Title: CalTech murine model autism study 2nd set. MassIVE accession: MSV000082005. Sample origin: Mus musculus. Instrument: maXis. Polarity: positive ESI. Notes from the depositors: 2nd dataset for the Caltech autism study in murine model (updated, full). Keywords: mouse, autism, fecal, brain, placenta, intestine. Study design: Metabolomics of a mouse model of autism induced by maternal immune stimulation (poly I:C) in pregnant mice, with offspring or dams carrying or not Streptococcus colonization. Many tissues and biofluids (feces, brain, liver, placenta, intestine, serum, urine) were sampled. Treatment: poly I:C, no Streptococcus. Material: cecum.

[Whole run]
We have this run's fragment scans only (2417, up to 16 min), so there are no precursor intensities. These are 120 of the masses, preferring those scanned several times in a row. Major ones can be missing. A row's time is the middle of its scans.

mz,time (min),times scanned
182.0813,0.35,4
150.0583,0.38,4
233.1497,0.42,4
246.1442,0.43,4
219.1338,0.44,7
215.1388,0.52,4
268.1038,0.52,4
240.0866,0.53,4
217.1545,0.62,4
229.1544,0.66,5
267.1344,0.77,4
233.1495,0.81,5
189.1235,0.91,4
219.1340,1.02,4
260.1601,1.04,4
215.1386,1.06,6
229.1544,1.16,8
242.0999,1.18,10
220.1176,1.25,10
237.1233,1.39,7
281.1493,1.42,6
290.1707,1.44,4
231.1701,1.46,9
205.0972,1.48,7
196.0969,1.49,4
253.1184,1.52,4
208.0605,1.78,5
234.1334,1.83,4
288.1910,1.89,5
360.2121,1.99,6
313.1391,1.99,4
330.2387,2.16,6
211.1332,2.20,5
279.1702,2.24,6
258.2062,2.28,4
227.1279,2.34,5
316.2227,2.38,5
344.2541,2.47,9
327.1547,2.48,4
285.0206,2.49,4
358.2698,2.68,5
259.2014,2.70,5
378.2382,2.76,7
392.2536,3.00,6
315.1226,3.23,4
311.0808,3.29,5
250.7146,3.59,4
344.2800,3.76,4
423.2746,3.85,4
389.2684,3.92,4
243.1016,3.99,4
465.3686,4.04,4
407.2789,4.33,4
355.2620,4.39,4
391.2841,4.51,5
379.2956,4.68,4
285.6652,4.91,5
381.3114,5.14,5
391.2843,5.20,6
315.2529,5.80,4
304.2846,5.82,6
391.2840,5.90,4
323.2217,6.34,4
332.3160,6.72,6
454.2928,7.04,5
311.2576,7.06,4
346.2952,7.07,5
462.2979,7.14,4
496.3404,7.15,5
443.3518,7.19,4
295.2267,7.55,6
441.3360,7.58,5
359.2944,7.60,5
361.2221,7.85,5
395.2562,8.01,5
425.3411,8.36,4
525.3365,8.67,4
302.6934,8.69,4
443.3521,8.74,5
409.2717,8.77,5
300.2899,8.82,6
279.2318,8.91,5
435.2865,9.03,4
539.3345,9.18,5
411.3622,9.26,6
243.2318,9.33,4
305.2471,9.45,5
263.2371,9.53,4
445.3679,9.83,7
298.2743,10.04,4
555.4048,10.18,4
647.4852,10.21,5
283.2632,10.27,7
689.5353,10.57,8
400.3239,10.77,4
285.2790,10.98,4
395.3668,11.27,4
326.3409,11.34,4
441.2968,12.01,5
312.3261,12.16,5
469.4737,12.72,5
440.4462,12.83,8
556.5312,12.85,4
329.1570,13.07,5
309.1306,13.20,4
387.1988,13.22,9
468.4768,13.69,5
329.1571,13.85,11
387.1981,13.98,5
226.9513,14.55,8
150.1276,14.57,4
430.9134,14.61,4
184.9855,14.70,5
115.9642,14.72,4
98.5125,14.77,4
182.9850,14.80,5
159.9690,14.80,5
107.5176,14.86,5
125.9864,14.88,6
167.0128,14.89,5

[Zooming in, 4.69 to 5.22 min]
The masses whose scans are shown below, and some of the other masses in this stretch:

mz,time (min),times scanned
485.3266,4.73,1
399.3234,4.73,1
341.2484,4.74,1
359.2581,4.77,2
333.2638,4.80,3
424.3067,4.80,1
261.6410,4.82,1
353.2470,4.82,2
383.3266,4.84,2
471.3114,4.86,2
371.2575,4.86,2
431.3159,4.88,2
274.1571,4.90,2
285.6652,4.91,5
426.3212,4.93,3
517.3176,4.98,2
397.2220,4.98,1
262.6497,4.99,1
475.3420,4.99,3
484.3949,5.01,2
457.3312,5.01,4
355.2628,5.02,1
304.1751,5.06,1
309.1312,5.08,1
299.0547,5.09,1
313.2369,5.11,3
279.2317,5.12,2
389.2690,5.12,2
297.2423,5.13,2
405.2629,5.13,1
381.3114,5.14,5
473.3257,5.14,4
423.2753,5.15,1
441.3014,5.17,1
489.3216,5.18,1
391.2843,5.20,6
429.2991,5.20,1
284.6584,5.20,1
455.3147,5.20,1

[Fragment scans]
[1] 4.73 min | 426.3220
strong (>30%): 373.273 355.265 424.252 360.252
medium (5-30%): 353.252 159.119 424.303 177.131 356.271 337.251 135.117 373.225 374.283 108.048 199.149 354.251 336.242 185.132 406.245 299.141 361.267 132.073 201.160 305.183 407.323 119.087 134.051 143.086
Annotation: [M+NH4]+ of C24H40O5; a weak lead is cholic acid, CC(CCC(=O)O)C1CCC2C3C(O)CC4CC(O)CCC4(C)C3CC(O)C12C or something close to it.

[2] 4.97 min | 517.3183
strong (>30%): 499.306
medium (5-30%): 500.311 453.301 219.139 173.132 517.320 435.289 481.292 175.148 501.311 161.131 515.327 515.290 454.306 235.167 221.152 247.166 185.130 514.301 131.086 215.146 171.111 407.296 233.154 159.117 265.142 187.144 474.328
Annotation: Neutral losses: CH2O2 + H2O to 453.301. Low-mass fragments fit 159.117 C12H15+, 131.086 C10H11+.

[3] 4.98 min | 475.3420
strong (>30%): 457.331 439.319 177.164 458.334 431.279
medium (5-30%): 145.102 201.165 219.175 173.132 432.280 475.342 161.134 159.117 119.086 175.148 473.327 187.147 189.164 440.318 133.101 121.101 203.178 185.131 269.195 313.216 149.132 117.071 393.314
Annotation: Likely formula C29H46O5 ([M+H]+, ion C29H47O5+). Confidence 0.84.
Peak formulas, by exact mass:
475.342 precursor
457.331 C29H45O4+ loss of H2O
439.319 C29H43O3+ loss of 2 H2O
431.279 C26H39O5+ loss of C3H8
393.314 C28H41O+
313.216 C21H29O2+ loss of C8H18O3
189.164 C14H21+
187.147 C14H19+
177.164 C13H21+
175.148 C13H19+
173.132 C13H17+
159.117 C12H15+
149.132 C11H17+
133.101 C10H13+
121.101 C9H13+
119.086 C9H11+
117.071 C9H9+

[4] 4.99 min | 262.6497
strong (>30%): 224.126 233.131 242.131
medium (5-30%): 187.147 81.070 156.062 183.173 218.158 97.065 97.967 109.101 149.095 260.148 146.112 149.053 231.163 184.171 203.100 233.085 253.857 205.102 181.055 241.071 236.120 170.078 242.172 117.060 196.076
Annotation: Unassigned.

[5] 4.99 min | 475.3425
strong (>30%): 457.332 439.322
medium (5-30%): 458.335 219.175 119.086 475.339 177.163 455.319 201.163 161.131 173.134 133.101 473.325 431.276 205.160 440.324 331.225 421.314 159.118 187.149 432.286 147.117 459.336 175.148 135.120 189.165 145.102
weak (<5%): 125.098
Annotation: Likely formula C29H46O5 ([M+H]+, ion C29H47O5+). Confidence 0.86.
Peak formulas, by exact mass:
475.339 precursor
457.332 C29H45O4+ loss of H2O
439.322 C29H43O3+ loss of 2 H2O
219.175 C15H23O+
201.163 C15H21+
187.149 C14H19+
177.163 C13H21+
175.148 C13H19+
147.117 C11H15+
145.102 C11H13+
133.101 C10H13+
119.086 C9H11+

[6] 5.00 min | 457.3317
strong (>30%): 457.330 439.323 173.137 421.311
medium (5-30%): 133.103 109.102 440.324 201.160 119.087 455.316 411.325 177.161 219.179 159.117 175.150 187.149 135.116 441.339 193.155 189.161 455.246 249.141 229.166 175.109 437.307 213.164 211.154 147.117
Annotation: Ion formula C29H45O4+; adduct and structure open.

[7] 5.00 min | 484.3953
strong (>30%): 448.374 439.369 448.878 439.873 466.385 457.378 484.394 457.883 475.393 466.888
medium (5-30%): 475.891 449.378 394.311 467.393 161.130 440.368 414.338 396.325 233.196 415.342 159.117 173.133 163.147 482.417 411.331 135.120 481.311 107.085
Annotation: Neutral losses: H2O to 466.385, 2 H2O to 448.374. Low-mass fragments fit 173.133 C13H17+, 107.085 C8H11+.

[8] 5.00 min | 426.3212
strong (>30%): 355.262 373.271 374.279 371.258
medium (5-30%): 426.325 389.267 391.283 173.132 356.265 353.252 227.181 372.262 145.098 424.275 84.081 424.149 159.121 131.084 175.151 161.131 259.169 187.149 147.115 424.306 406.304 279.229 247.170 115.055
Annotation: [M+NH4]+ of C24H40O5; a weak lead is cholic acid, CC(CCC(=O)O)C1CCC2C3C(O)CC4CC(O)CCC4(C)C3CC(O)C12C or something close to it.

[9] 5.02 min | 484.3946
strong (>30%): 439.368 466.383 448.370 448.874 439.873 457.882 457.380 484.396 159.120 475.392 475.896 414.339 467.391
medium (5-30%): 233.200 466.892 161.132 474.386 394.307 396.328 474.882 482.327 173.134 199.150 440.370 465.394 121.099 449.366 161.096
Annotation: Neutral losses: H2O to 466.383.

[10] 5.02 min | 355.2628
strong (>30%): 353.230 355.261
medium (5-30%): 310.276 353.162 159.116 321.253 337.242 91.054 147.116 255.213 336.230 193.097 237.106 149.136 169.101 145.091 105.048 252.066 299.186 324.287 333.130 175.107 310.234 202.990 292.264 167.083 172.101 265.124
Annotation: Low-mass fragments fit 169.101 C13H13+, 147.116 C11H15+, 91.054 C7H7+.

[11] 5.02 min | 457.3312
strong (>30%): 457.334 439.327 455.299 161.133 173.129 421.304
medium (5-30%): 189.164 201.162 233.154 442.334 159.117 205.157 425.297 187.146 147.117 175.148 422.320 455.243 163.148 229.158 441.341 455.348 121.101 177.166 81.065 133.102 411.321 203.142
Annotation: Ion formula C29H45O4+; adduct and structure open.

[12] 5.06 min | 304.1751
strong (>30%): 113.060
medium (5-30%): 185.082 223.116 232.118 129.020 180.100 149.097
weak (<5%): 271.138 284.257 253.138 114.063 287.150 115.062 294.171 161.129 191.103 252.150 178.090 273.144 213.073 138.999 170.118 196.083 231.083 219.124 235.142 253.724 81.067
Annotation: Ion formula C14H26NO6+; adduct and structure open. Confidence 0.96.
Peak formulas, by exact mass:
232.118 C10H18NO5+ loss of C4H8O
149.097 C10H13O+
113.060 C6H9O2+ loss of C8H17NO4

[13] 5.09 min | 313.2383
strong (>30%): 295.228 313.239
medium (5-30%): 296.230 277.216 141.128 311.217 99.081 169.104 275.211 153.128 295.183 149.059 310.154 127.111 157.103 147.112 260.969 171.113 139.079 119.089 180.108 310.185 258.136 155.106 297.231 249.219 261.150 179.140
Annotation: Ion formula probably C18H33O4+. This scan alone may not settle the call. Confidence 0.78.
Peak formulas, by exact mass:
313.239 precursor
295.228 C18H31O3+ loss of H2O
277.216 C18H29O2+ loss of 2 H2O
155.106 C9H15O2+ loss of C9H18O2
153.128 C10H17O+ loss of C8H16O3
149.059 C9H9O2+
127.111 C8H15O+ loss of C10H18O3
99.081 C6H11O+

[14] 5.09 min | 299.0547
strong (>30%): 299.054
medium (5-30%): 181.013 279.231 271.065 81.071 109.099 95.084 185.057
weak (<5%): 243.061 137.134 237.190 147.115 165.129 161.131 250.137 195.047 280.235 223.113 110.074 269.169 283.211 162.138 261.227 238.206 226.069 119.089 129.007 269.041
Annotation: Likely formula C16H10O6 ([M+H]+, ion C16H11O6+).

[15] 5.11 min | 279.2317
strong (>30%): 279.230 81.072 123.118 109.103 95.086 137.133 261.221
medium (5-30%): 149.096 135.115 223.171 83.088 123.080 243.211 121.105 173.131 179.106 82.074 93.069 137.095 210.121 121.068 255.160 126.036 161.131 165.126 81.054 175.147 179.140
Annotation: Neutral losses: H2O to 261.221, 2 H2O to 243.211. Low-mass fragments fit 149.096 C10H13O+, 123.080 C8H11O+, 95.086 C7H11+, 93.069 C7H9+.

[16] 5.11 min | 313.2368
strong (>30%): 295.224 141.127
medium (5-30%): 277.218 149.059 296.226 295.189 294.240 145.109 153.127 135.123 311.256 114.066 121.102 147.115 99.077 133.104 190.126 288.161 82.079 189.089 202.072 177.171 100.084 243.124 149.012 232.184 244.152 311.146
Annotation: Ion formula probably C18H33O4+. This scan alone may not settle the call.

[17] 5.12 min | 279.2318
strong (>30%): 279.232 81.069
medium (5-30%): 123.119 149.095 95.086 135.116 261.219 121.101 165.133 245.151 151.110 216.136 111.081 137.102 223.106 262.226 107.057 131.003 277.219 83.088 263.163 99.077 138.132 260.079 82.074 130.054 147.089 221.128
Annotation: A weak lead: FA 18:3, C18H30O2, [M+H]+.

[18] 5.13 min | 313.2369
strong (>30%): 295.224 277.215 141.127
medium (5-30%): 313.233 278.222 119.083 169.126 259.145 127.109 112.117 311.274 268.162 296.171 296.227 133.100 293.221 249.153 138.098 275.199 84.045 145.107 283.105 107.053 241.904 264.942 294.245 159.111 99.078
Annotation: Ion formula probably C18H33O4+.

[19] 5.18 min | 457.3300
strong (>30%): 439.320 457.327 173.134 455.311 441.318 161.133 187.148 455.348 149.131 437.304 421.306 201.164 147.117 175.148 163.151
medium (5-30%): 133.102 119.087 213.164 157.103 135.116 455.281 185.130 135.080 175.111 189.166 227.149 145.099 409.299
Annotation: Neutral losses: H2O to 439.320. Low-mass fragments fit 161.133 C12H17+, 147.117 C11H15+, 135.116 C10H15+, 135.080 C9H11O+.

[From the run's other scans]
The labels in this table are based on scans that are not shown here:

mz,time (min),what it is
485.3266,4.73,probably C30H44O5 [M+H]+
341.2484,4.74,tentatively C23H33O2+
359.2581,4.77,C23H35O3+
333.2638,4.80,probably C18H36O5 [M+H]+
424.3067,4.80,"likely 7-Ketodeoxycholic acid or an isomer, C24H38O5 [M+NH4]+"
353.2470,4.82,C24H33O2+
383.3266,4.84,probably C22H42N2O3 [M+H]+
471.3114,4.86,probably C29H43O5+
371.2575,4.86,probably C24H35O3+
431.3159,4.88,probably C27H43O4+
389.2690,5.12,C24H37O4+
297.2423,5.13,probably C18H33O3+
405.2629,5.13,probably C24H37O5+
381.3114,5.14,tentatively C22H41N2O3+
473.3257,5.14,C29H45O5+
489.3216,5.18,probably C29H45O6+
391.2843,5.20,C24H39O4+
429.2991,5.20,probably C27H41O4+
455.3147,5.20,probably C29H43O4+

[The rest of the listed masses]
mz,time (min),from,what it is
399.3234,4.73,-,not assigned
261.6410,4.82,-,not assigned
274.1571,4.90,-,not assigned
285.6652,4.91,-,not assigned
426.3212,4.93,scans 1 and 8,"tentatively cholic acid or an isomer, C24H40O5 [M+NH4]+"
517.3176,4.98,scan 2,not assigned
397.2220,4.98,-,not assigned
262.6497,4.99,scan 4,not assigned
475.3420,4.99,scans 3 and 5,probably C29H46O5 [M+H]+
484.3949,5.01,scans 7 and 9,not assigned
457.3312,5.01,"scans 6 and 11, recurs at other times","probably C29H45O4+ (perhaps background, or a peak's tail)"
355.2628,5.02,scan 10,not assigned
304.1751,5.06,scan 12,C14H26NO6+
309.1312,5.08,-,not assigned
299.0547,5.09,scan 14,probably C16H10O6 [M+H]+
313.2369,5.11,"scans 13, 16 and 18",tentatively C18H33O4+
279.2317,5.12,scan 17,"tentatively FA 18:3, C18H30O2 [M+H]+"
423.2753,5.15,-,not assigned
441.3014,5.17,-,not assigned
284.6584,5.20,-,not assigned